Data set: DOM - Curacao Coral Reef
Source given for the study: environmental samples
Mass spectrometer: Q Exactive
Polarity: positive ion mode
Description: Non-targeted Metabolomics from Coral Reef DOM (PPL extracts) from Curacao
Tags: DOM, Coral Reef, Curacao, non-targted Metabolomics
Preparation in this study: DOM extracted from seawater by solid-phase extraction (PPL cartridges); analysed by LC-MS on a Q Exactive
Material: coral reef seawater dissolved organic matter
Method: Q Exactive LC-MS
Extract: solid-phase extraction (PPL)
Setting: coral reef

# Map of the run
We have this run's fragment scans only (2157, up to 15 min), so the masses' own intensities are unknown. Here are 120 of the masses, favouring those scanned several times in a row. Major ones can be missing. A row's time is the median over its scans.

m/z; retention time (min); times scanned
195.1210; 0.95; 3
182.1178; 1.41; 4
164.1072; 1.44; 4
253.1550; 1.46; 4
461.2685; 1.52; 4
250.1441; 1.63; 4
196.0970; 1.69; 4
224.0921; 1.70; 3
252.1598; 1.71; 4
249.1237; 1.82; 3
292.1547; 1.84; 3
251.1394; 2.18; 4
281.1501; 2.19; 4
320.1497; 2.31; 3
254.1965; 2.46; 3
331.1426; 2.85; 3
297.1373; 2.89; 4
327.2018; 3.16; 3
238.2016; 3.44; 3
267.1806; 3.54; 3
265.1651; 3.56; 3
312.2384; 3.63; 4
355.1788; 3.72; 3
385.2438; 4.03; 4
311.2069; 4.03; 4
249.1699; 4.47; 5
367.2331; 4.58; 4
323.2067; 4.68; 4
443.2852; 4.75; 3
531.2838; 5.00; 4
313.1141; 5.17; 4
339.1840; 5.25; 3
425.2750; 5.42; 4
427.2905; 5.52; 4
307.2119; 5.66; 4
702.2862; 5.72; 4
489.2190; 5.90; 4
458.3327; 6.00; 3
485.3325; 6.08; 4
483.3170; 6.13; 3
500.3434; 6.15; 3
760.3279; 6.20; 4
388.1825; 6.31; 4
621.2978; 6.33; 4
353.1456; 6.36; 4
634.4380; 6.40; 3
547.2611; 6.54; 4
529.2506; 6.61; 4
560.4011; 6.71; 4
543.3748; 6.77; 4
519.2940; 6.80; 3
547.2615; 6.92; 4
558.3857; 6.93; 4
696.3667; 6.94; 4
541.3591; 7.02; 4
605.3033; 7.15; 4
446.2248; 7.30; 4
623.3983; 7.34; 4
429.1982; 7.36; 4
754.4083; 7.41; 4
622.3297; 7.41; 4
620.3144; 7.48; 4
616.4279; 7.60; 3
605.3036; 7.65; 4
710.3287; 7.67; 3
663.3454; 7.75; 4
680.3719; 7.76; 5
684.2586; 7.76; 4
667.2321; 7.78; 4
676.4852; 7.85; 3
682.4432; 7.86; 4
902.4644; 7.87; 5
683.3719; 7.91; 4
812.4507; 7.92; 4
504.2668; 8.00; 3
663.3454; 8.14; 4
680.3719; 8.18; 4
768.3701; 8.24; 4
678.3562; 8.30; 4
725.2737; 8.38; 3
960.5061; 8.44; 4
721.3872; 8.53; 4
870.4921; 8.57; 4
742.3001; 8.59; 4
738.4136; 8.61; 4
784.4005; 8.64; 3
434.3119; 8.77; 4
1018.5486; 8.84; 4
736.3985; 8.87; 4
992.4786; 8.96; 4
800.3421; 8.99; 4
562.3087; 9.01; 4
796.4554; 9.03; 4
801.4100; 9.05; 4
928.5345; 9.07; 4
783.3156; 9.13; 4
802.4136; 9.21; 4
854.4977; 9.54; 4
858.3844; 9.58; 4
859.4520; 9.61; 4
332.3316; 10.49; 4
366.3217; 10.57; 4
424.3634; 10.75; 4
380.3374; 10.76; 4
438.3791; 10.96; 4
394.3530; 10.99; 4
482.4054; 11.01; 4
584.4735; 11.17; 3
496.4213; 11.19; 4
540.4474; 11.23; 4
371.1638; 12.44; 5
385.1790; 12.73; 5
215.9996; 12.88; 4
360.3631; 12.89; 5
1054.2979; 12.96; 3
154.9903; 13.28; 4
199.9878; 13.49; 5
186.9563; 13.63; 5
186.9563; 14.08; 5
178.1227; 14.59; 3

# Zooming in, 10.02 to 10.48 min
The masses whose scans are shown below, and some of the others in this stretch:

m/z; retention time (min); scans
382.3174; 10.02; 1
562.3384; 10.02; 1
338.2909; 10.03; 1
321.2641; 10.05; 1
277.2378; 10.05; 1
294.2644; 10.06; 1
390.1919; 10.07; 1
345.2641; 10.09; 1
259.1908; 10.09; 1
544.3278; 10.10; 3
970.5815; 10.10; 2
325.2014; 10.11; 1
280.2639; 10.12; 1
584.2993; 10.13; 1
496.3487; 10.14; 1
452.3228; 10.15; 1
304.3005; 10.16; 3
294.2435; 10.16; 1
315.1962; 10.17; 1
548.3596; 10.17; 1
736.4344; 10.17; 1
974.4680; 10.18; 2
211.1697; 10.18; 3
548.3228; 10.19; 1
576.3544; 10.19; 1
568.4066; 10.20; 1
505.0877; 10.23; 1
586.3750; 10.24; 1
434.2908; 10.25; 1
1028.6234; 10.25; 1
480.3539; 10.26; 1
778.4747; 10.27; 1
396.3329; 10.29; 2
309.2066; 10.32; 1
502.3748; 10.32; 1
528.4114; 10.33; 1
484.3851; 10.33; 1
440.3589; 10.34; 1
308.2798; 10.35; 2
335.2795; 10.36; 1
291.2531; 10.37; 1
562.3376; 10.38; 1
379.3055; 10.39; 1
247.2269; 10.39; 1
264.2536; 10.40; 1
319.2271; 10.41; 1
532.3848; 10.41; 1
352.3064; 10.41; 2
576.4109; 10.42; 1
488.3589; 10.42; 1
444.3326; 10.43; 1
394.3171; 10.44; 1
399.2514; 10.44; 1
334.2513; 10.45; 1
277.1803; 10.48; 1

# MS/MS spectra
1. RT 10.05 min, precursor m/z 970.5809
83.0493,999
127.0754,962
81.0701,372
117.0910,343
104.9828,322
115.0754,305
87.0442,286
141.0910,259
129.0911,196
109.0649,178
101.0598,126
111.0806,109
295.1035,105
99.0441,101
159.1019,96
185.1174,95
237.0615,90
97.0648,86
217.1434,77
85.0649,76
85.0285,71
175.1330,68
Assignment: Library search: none. Formula: undetermined. Low-mass fragments fit 159.1019 C8H15O3+, 141.0910 C8H13O2+, 129.0911 C7H13O2+, 127.0754 C7H11O2+, 117.0910 C6H13O2+, 115.0754 C6H11O2+, 111.0806 C7H11O+, 109.0649 C7H9O+, 101.0598 C5H9O2+, 99.0441 C5H7O2+, 97.0648 C6H9O+, 87.0442 C4H7O2+, 85.0649 C5H9O+, 85.0285 C4H5O2+, 83.0493 C5H7O+, 81.0701 C6H9+.

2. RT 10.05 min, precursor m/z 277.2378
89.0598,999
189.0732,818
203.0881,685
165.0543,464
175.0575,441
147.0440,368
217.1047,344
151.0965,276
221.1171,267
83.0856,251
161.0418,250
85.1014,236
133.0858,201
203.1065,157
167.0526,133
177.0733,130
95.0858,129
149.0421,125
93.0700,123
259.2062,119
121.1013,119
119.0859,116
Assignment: Tentatively 2-[2-(2-nonoxyethoxy)ethoxy]ethanol, CCCCCCCCCOCCOCCOCCO or a related isomer (C15H32O4, [M+H]+).

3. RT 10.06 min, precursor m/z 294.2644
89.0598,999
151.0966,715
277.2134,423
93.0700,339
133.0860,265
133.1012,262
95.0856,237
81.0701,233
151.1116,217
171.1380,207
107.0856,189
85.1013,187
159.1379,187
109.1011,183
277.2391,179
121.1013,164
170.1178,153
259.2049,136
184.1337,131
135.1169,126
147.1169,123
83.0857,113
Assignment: Appears at about the same time as scan 2, and together they fit one molecule, C15H32O4, as [M+H]+ there and [M+NH4]+ here. Tentatively 2-[2-(2-nonoxyethoxy)ethoxy]ethanol, CCCCCCCCCOCCOCCOCCO or a related isomer (C15H32O4, [M+NH4]+). Estimated probability 0.51.
Fragment ions:
- m/z 159.1379 C9H19O2+
- m/z 151.1116 C10H15O+
- m/z 151.0966 C6H15O4+
- m/z 147.1169 C11H15+
- m/z 135.1169 C10H15+
- m/z 133.1012 C10H13+
- m/z 121.1013 C9H13+
- m/z 109.1011 C8H13+
- m/z 107.0856 C8H11+
- m/z 95.0856 C7H11+
- m/z 93.0700 C7H9+
- m/z 85.1013 C6H13+
- m/z 83.0857 C6H11+
- m/z 81.0701 C6H9+
Possible structures for C15H32O4 [M+NH4]+ (probability):
- 2-[2-(2-nonoxyethoxy)ethoxy]ethanol, CCCCCCCCCOCCOCCOCCO, p=0.22
- 2-[2-(2-nonan-2-yloxyethoxy)ethoxy]ethanol, CCCCCCCC(C)OCCOCCOCCO, p=0.03
- something else, p=0.75

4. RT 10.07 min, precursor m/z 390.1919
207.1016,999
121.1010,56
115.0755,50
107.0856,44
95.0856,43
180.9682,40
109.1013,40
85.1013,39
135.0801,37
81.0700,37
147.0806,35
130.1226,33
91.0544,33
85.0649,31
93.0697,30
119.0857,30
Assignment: Ion C21H28NO6+, likely [M+NH4]+ of C21H24O6; structure open. Estimated probability 0.86.
Fragment ions:
- m/z 207.1016 C12H15O3+
- m/z 121.1010 C9H13+
- m/z 115.0755 C6H11O2+
- m/z 107.0856 C8H11+
- m/z 95.0856 C7H11+

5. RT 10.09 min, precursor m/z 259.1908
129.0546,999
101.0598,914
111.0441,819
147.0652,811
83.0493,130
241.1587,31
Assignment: Likely Mono(2-ethylhexyl) adipate, CCCCC(CC)COC(=O)CCCCC(=O)O or a close isomer (C14H26O4, [M+H]+). Estimated probability 0.82. Class: Fatty Acyls.
Fragment ions:
- m/z 147.0652 C6H11O4+
- m/z 129.0546 C6H9O3+
- m/z 111.0441 C6H7O2+
- m/z 101.0598 C5H9O2+
- m/z 83.0493 C5H7O+
Possible structures for C14H26O4 [M+H]+ (probability):
- Mono(2-ethylhexyl) adipate, CCCCC(CC)COC(=O)CCCCC(=O)O, p=0.20
- Diisobutyl adipate, CC(C)COC(=O)CCCCC(=O)OCC(C)C, p=0.04
- something else, p=0.76

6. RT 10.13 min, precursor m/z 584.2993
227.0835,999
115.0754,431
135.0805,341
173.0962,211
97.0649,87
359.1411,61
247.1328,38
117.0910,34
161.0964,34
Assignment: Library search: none. Ranked ion formulas (unconfirmed): C29H47NO9P+ 0.74. Under C29H47NO9P+: peaks explained: 227.0835 C11H16O3P+, 173.0962 C12H13O+, 135.0805 C9H11O+, 115.0754 C6H11O2+, 97.0649 C6H9O+.

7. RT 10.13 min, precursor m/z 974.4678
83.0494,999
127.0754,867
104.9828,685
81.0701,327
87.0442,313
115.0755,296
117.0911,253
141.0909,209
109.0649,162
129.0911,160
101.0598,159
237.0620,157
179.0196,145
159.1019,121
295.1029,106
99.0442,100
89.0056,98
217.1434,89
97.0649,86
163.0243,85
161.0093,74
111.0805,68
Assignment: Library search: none. Formula: undetermined. Low-mass fragments fit 159.1019 C8H15O3+, 141.0909 C8H13O2+, 129.0911 C7H13O2+, 127.0754 C7H11O2+, 117.0911 C6H13O2+, 115.0755 C6H11O2+, 111.0805 C7H11O+, 109.0649 C7H9O+, 101.0598 C5H9O2+, 99.0442 C5H7O2+, 97.0649 C6H9O+, 87.0442 C4H7O2+, 83.0494 C5H7O+, 81.0701 C6H9+.

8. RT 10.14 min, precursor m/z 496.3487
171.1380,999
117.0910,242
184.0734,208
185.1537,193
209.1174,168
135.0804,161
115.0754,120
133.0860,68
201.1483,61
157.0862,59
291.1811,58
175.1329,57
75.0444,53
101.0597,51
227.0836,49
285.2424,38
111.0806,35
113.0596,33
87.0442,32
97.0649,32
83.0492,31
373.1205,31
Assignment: Ion C24H50NO9+, likely [M+NH4]+ of C24H46O9; structure open. Estimated probability 0.89.
Fragment ions:
- m/z 291.1811 C14H27O6+
- m/z 209.1174 C12H17O3+
- m/z 201.1483 C11H21O3+
- m/z 185.1537 C11H21O2+
- m/z 175.1329 C9H19O3+
- m/z 171.1380 C10H19O2+
- m/z 157.0862 C8H13O3+
- m/z 135.0804 C9H11O+
- m/z 133.0860 C6H13O3+
- m/z 117.0910 C6H13O2+
- m/z 115.0754 C6H11O2+
- m/z 101.0597 C5H9O2+
- m/z 75.0444 C3H7O2+

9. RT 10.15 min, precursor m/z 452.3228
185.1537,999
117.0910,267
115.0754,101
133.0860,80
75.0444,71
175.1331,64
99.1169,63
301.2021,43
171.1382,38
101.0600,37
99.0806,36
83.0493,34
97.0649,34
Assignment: Ion C22H46NO8+, likely [M+NH4]+ of C22H42O8; structure open. Estimated probability 0.84.
Fragment ions:
- m/z 185.1537 C11H21O2+
- m/z 175.1331 C9H19O3+
- m/z 133.0860 C6H13O3+
- m/z 117.0910 C6H13O2+
- m/z 115.0754 C6H11O2+
- m/z 99.1169 C7H15+
- m/z 75.0444 C3H7O2+

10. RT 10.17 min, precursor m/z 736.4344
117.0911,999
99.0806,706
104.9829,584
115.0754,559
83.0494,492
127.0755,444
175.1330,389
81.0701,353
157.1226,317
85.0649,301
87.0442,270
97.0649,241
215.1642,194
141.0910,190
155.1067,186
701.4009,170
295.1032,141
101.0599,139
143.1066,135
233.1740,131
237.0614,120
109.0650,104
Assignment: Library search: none. Formula: undetermined. Low-mass fragments fit 157.1226 C9H17O2+, 155.1067 C9H15O2+, 143.1066 C8H15O2+, 141.0910 C8H13O2+, 127.0755 C7H11O2+, 117.0911 C6H13O2+, 115.0754 C6H11O2+, 109.0650 C7H9O+, 101.0599 C5H9O2+, 99.0806 C6H11O+, 97.0649 C6H9O+, 87.0442 C4H7O2+, 85.0649 C5H9O+, 83.0494 C5H7O+, 81.0701 C6H9+.

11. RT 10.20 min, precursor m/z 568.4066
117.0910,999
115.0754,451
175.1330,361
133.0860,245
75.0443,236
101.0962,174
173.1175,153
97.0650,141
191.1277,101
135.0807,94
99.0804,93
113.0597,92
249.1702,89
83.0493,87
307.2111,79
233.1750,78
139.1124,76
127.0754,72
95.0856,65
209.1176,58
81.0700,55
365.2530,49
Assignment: Ion C28H58NO10+, likely [M+NH4]+ of C28H54O10; structure open. Estimated probability 0.83.
Fragment ions:
- m/z 365.2530 C18H37O7+
- m/z 307.2111 C15H31O6+
- m/z 249.1702 C12H25O5+
- m/z 233.1750 C12H25O4+
- m/z 209.1176 C12H17O3+
- m/z 191.1277 C9H19O4+
- m/z 175.1330 C9H19O3+
- m/z 173.1175 C9H17O3+
- m/z 139.1124 C9H15O+
- m/z 135.0807 C9H11O+
- m/z 133.0860 C6H13O3+
- m/z 127.0754 C7H11O2+
- m/z 117.0910 C6H13O2+
- m/z 115.0754 C6H11O2+
- m/z 113.0597 C6H9O2+
- m/z 101.0962 C6H13O+
- m/z 99.0804 C6H11O+
- m/z 97.0650 C6H9O+
- m/z 95.0856 C7H11+
- m/z 83.0493 C5H7O+
- m/z 81.0700 C6H9+
- m/z 75.0443 C3H7O2+

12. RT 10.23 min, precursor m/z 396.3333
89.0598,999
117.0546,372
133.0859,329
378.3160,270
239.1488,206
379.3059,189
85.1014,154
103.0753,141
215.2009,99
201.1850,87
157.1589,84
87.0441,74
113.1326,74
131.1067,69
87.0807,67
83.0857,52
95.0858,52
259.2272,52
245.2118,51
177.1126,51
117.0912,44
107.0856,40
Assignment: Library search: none. Formula: undetermined. Precursor loses NH3 to 379.3059. Low-mass fragments fit 157.1589 C10H21O+, 133.0859 C6H13O3+, 131.1067 C7H15O2+, 117.0546 C5H9O3+, 113.1326 C8H17+, 103.0753 C5H11O2+, 95.0858 C7H11+, 89.0598 C4H9O2+, 87.0807 C5H11O+, 87.0441 C4H7O2+, 85.1014 C6H13+, 83.0857 C6H11+. Commonly read as 133.0859 (polyethylene glycol unit), 89.0598 (polyethylene glycol unit), though other structures fit.

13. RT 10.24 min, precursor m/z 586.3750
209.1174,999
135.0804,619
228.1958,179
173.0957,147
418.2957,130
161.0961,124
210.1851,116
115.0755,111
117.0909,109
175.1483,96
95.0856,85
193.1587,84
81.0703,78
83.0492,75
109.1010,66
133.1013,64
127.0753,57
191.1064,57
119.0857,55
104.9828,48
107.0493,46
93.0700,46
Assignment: Ion C34H52NO7+, likely [M+H]+ of C34H51NO7; structure open. Estimated probability 0.84.
Fragment ions:
- m/z 418.2957 C25H40NO4+
- m/z 228.1958 C13H26NO2+
- m/z 210.1851 C13H24NO+
- m/z 209.1174 C12H17O3+
- m/z 193.1587 C13H21O+
- m/z 191.1064 C12H15O2+
- m/z 175.1483 C13H19+
- m/z 173.0957 C12H13O+
- m/z 161.0961 C11H13O+
- m/z 135.0804 C9H11O+
- m/z 133.1013 C10H13+
- m/z 127.0753 C7H11O2+
- m/z 119.0857 C9H11+
- m/z 117.0909 C6H13O2+
- m/z 115.0755 C6H11O2+
- m/z 109.1010 C8H13+
- m/z 107.0493 C7H7O+
- m/z 104.9828 C2HO5+
- m/z 95.0856 C7H11+
- m/z 93.0700 C7H9+
- m/z 83.0492 C5H7O+
- m/z 81.0703 C6H9+

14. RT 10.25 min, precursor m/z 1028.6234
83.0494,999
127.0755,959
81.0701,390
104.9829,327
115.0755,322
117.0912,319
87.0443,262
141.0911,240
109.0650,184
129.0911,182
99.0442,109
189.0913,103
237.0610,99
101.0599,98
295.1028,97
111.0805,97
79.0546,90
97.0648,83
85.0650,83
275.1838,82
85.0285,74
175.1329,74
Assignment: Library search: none. Formula: undetermined. Low-mass fragments fit 141.0911 C8H13O2+, 129.0911 C7H13O2+, 127.0755 C7H11O2+, 117.0912 C6H13O2+, 115.0755 C6H11O2+, 111.0805 C7H11O+, 109.0650 C7H9O+, 101.0599 C5H9O2+, 99.0442 C5H7O2+, 97.0648 C6H9O+, 87.0443 C4H7O2+, 85.0650 C5H9O+, 85.0285 C4H5O2+, 83.0494 C5H7O+, 81.0701 C6H9+, 79.0546 C6H7+.

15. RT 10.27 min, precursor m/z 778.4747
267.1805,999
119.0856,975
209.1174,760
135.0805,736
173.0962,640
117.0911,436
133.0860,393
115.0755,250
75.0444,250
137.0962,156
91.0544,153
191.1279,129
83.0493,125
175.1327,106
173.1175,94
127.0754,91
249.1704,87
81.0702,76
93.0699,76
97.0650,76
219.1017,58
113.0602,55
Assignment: Ion C42H68NO12+, likely [M+NH4]+ of C42H64O12; structure open. Estimated probability 0.82.
Fragment ions:
- m/z 267.1805 C12H27O6+
- m/z 249.1704 C12H25O5+
- m/z 219.1017 C13H15O3+
- m/z 209.1174 C12H17O3+
- m/z 191.1279 C9H19O4+
- m/z 175.1327 C9H19O3+
- m/z 173.1175 C9H17O3+
- m/z 173.0962 C12H13O+
- m/z 137.0962 C9H13O+
- m/z 135.0805 C9H11O+
- m/z 127.0754 C7H11O2+
- m/z 119.0856 C9H11+
- m/z 117.0911 C6H13O2+
- m/z 115.0755 C6H11O2+
- m/z 113.0602 C6H9O2+
- m/z 97.0650 C6H9O+
- m/z 93.0699 C7H9+
- m/z 91.0544 C7H7+
- m/z 83.0493 C5H7O+
- m/z 81.0702 C6H9+
- m/z 75.0444 C3H7O2+

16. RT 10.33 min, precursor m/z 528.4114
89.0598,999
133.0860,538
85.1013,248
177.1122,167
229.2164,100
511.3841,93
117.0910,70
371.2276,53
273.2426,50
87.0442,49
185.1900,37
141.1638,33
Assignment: Tentatively CCCCCCCCCCOCCOCCOCCOCCOCCOCCOCCOCCO or a related isomer (C26H54O9, [M+NH4]+). Estimated probability 0.70. Class: Organooxygen compounds.
Fragment ions:
- m/z 511.3841 C26H55O9+ loss of NH3
- m/z 371.2276 C16H35O9+
- m/z 273.2426 C16H33O3+
- m/z 229.2164 C14H29O2+
- m/z 177.1122 C8H17O4+
- m/z 133.0860 C6H13O3+
- m/z 117.0910 C6H13O2+
- m/z 89.0598 C4H9O2+
- m/z 87.0442 C4H7O2+
- m/z 85.1013 C6H13+

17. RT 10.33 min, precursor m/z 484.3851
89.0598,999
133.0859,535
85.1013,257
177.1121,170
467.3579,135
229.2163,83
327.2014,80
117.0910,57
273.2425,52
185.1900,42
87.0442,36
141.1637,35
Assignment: Tentatively CCCCCCCCCCOCCOCCOCCOCCOCCOCCOCCO or a related isomer (C24H50O8, [M+NH4]+). Estimated probability 0.66. Class: Organooxygen compounds.
Fragment ions:
- m/z 467.3579 C24H51O8+ loss of NH3
- m/z 327.2014 C14H31O8+
- m/z 229.2163 C14H29O2+
- m/z 185.1900 C12H25O+
- m/z 177.1121 C8H17O4+
- m/z 133.0859 C6H13O3+
- m/z 117.0910 C6H13O2+
- m/z 89.0598 C4H9O2+
- m/z 85.1013 C6H13+

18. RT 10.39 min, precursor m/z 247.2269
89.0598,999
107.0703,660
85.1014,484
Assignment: Tentatively 2-(2-decoxyethoxy)ethanol, CCCCCCCCCCOCCOCCO or a related isomer (C14H30O3, [M+H]+). Estimated probability 0.61. Class: Organooxygen compounds.
Fragment ions:
- m/z 107.0703 C4H11O3+
- m/z 85.1014 C6H13+

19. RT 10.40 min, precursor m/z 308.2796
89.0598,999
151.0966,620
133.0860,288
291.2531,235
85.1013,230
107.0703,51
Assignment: Tentatively 2-[2-(2-decoxyethoxy)ethoxy]ethanol, CCCCCCCCCCOCCOCCOCCO or a related isomer (C16H34O4, [M+NH4]+). Estimated probability 0.56. Class: Organooxygen compounds.
Fragment ions:
- m/z 291.2531 C16H35O4+ loss of NH3
- m/z 151.0966 C6H15O4+
- m/z 107.0703 C4H11O3+
- m/z 85.1013 C6H13+

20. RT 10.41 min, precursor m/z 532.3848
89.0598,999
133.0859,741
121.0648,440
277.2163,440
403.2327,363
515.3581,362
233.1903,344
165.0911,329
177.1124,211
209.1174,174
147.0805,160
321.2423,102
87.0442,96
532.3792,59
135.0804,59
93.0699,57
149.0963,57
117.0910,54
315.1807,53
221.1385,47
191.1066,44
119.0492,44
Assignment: [M+NH4]+ of C28H50O8, probably CC(C)(C)CC(C)(C)c1ccc(OCCOCCOCCOCCOCCOCCOCCO)cc1. Estimated probability 0.78. Class: Benzene and substituted derivatives.
Fragment ions:
- m/z 532.3792 C28H54NO8+ precursor
- m/z 515.3581 C28H51O8+ loss of NH3
- m/z 403.2327 C20H35O8+
- m/z 315.1807 C16H27O6+
- m/z 277.2163 C18H29O2+
- m/z 233.1903 C16H25O+
- m/z 209.1174 C12H17O3+
- m/z 191.1066 C12H15O2+
- m/z 165.0911 C10H13O2+
- m/z 149.0963 C10H13O+
- m/z 147.0805 C10H11O+
- m/z 135.0804 C9H11O+
- m/z 121.0648 C8H9O+
- m/z 119.0492 C8H7O+
- m/z 117.0910 C6H13O2+
- m/z 93.0699 C7H9+
- m/z 87.0442 C4H7O2+
Possible structures for C28H50O8 [M+NH4]+ (probability):
- CC(C)(C)CC(C)(C)c1ccc(OCCOCCOCCOCCOCCOCCOCCO)cc1, p=0.78
- something else, p=0.22

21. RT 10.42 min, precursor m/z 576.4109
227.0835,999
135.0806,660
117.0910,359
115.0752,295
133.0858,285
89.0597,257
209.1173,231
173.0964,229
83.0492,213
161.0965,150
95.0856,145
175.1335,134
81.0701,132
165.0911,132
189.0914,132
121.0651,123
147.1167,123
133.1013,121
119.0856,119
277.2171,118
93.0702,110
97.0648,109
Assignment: Composition C30H58NO9+; not identified further. Estimated probability 1.00.
Fragment ions:
- m/z 277.2171 C18H29O2+
- m/z 209.1173 C12H17O3+
- m/z 189.0914 C12H13O2+
- m/z 175.1335 C9H19O3+
- m/z 173.0964 C12H13O+
- m/z 165.0911 C10H13O2+
- m/z 161.0965 C11H13O+
- m/z 147.1167 C11H15+
- m/z 135.0806 C9H11O+
- m/z 133.1013 C10H13+
- m/z 133.0858 C6H13O3+
- m/z 121.0651 C8H9O+
- m/z 119.0856 C9H11+
- m/z 117.0910 C6H13O2+
- m/z 115.0752 C6H11O2+
- m/z 97.0648 C6H9O+
- m/z 95.0856 C7H11+
- m/z 93.0702 C7H9+
- m/z 89.0597 C4H9O2+
- m/z 83.0492 C5H7O+
- m/z 81.0701 C6H9+

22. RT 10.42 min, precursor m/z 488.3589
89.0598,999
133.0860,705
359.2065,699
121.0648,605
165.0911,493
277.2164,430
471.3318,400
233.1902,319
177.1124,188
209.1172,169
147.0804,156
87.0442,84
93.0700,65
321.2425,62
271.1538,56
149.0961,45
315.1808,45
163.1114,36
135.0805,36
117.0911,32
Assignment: [M+NH4]+ of C26H46O7, probably CC(C)(C)CC(C)(C)c1ccc(OCCOCCOCCOCCOCCOCCO)cc1. Estimated probability 0.78. Class: Benzene and substituted derivatives.
Fragment ions:
- m/z 471.3318 C26H47O7+ loss of NH3
- m/z 359.2065 C18H31O7+
- m/z 315.1808 C16H27O6+
- m/z 271.1538 C14H23O5+
- m/z 233.1902 C16H25O+
- m/z 209.1172 C12H17O3+
- m/z 165.0911 C10H13O2+
- m/z 149.0961 C10H13O+
- m/z 147.0804 C10H11O+
- m/z 121.0648 C8H9O+
- m/z 93.0700 C7H9+
- m/z 87.0442 C4H7O2+
Possible structures for C26H46O7 [M+NH4]+ (probability):
- CC(C)(C)CC(C)(C)c1ccc(OCCOCCOCCOCCOCCOCCO)cc1, p=0.78
- something else, p=0.22

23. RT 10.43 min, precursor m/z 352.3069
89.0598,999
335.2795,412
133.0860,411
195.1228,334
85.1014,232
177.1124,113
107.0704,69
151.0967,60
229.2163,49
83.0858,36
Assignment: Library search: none. Formula: undetermined. Precursor loses NH3 to 335.2795. Low-mass fragments fit 151.0967 C6H15O4+, 133.0860 C6H13O3+, 107.0704 C4H11O3+, 89.0598 C4H9O2+, 85.1014 C6H13+. Commonly read as 133.0860 (polyethylene glycol unit), 89.0598 (polyethylene glycol unit), though other structures fit.

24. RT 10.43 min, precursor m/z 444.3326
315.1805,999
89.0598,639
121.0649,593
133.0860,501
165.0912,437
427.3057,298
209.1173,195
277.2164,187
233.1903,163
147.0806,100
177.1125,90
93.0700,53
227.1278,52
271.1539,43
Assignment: [M+NH4]+ of C24H42O6, probably CC(C)(C)CC(C)(C)c1ccc(OCCOCCOCCOCCOCCO)cc1. Estimated probability 0.77. Class: Benzene and substituted derivatives.
Fragment ions:
- m/z 427.3057 C24H43O6+ loss of NH3
- m/z 315.1805 C16H27O6+
- m/z 271.1539 C14H23O5+
- m/z 233.1903 C16H25O+
- m/z 227.1278 C12H19O4+
- m/z 209.1173 C12H17O3+
- m/z 165.0912 C10H13O2+
- m/z 147.0806 C10H11O+
- m/z 121.0649 C8H9O+
- m/z 93.0700 C7H9+
Possible structures for C24H42O6 [M+NH4]+ (probability):
- CC(C)(C)CC(C)(C)c1ccc(OCCOCCOCCOCCOCCO)cc1, p=0.77
- something else, p=0.23

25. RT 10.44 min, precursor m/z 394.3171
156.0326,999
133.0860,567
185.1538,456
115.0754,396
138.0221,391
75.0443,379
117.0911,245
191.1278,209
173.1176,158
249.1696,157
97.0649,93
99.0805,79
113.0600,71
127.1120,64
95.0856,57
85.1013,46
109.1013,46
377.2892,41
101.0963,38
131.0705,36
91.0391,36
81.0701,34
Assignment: Ion C20H44NO6+, likely [M+NH4]+ of C20H40O6; structure open. Estimated probability 0.96.
Fragment ions:
- m/z 377.2892 C20H41O6+ loss of NH3
- m/z 249.1696 C12H25O5+
- m/z 191.1278 C9H19O4+
- m/z 185.1538 C11H21O2+
- m/z 173.1176 C9H17O3+
- m/z 133.0860 C6H13O3+
- m/z 127.1120 C8H15O+
- m/z 117.0911 C6H13O2+
- m/z 115.0754 C6H11O2+
- m/z 113.0600 C6H9O2+
- m/z 109.1013 C8H13+
- m/z 99.0805 C6H11O+
- m/z 97.0649 C6H9O+
- m/z 95.0856 C7H11+
- m/z 85.1013 C6H13+
- m/z 75.0443 C3H7O2+

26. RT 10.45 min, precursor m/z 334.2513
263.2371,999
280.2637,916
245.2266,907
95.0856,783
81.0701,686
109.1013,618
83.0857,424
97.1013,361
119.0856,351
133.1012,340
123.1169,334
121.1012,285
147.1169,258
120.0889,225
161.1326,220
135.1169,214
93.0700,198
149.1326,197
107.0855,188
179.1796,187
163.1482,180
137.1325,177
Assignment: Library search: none. Formula: undetermined. Low-mass fragments fit 163.1482 C12H19+, 161.1326 C12H17+, 149.1326 C11H17+, 147.1169 C11H15+, 137.1325 C10H17+, 135.1169 C10H15+, 133.1012 C10H13+, 123.1169 C9H15+, 121.1012 C9H13+, 119.0856 C9H11+, 109.1013 C8H13+, 107.0855 C8H11+, 97.1013 C7H13+, 95.0856 C7H11+, 93.0700 C7H9+, 83.0857 C6H11+, 81.0701 C6H9+.

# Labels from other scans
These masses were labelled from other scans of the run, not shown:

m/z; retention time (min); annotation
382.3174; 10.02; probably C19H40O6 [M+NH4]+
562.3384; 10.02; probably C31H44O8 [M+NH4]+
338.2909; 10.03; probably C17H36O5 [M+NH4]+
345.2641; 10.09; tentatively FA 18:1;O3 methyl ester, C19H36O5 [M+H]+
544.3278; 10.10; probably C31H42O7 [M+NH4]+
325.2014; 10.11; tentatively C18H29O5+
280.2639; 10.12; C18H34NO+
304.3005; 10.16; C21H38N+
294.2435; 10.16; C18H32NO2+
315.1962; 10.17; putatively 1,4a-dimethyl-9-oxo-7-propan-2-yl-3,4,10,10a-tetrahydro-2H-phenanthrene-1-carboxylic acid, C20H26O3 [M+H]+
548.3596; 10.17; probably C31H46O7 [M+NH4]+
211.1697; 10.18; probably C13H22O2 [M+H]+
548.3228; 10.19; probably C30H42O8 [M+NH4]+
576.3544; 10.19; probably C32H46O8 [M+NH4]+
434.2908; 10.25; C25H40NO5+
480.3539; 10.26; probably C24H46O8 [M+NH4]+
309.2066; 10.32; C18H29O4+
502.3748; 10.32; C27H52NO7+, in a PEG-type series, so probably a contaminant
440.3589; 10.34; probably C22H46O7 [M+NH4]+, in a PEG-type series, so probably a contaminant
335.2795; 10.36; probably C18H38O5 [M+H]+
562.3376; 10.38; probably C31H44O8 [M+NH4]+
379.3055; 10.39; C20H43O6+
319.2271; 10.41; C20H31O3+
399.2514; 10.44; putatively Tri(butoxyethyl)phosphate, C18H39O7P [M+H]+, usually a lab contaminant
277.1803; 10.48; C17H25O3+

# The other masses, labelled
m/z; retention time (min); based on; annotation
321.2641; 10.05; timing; probably [M+H]+ of the molecule that gives 338.2909 (C17H36O5)
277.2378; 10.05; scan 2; tentatively 2-[2-(2-nonoxyethoxy)ethoxy]ethanol or an isomer, C15H32O4 [M+H]+, usually a lab contaminant
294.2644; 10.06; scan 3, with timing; probably [M+NH4]+ of the molecule that gives 277.2378 (tentatively 2-[2-(2-nonoxyethoxy)ethoxy]ethanol or an isomer), usually a lab contaminant
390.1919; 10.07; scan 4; probably C21H24O6 [M+NH4]+
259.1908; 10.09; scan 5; likely Mono(2-ethylhexyl) adipate or an isomer, C14H26O4 [M+H]+, usually a lab contaminant
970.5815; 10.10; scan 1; not assigned
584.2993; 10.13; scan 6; not assigned
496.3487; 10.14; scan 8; probably C24H46O9 [M+NH4]+
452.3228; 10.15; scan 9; probably C22H42O8 [M+NH4]+
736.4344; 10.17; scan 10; not assigned
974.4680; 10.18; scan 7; not assigned
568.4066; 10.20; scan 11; probably C28H54O10 [M+NH4]+
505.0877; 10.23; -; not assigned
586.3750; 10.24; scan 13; probably C34H51NO7 [M+H]+
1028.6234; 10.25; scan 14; not assigned
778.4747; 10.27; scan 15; probably C42H64O12 [M+NH4]+
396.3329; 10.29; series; likely an ethoxylated polymer, one of a series with steps of C2H4O
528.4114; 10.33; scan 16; tentatively CCCCCCCCCCOCCOCCOCCOCCOCCOCCOCCOCCO or an isomer, C26H54O9 [M+NH4]+, usually a lab contaminant
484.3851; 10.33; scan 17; tentatively CCCCCCCCCCOCCOCCOCCOCCOCCOCCOCCO or an isomer, C24H50O8 [M+NH4]+, usually a lab contaminant
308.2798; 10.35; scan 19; tentatively 2-[2-(2-decoxyethoxy)ethoxy]ethanol or an isomer, C16H34O4 [M+NH4]+, usually a lab contaminant
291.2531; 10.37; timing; probably [M+H]+ of the molecule that gives 308.2798 (tentatively 2-[2-(2-decoxyethoxy)ethoxy]ethanol or an isomer), usually a lab contaminant
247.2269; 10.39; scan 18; tentatively 2-(2-decoxyethoxy)ethanol or an isomer, C14H30O3 [M+H]+, usually a lab contaminant
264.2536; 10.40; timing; probably [M+NH4]+ of the molecule that gives 247.2269 (tentatively 2-(2-decoxyethoxy)ethanol or an isomer), usually a lab contaminant
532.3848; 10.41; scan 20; likely CC(C)(C)CC(C)(C)c1ccc(OCCOCCOCCOCCOCCOCCOCCO)cc1, C28H50O8 [M+NH4]+, usually a lab contaminant
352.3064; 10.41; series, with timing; probably [M+NH4]+ of the molecule that gives 335.2795 (C18H38O5)
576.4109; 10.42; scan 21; C30H58NO9+, in a PEG-type series, so probably a contaminant
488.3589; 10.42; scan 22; likely CC(C)(C)CC(C)(C)c1ccc(OCCOCCOCCOCCOCCOCCO)cc1, C26H46O7 [M+NH4]+, usually a lab contaminant
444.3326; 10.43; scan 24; likely CC(C)(C)CC(C)(C)c1ccc(OCCOCCOCCOCCOCCO)cc1, C24H42O6 [M+NH4]+, usually a lab contaminant
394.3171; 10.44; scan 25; probably C20H40O6 [M+NH4]+
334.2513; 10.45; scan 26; not assigned

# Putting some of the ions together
- At 10.03 min, 2 masses probably come from one molecule, C17H36O5: 338.2909 [M+NH4]+ and 321.2641 [M+H]+.
- At 10.05 min, 2 masses probably come from one molecule, tentatively 2-[2-(2-nonoxyethoxy)ethoxy]ethanol or an isomer (C15H32O4), usually a lab contaminant: 277.2378 [M+H]+ and 294.2644 [M+NH4]+.
- At 10.35 min, 2 masses probably come from one molecule, tentatively 2-[2-(2-decoxyethoxy)ethoxy]ethanol or an isomer (C16H34O4), usually a lab contaminant: 308.2798 [M+NH4]+ and 291.2531 [M+H]+.
- At 10.36 min, 2 masses probably come from one molecule, C18H38O5: 335.2795 [M+H]+ and 352.3064 [M+NH4]+.
- At 10.39 min, 2 masses probably come from one molecule, tentatively 2-(2-decoxyethoxy)ethanol or an isomer (C14H30O3), usually a lab contaminant: 247.2269 [M+H]+ and 264.2536 [M+NH4]+.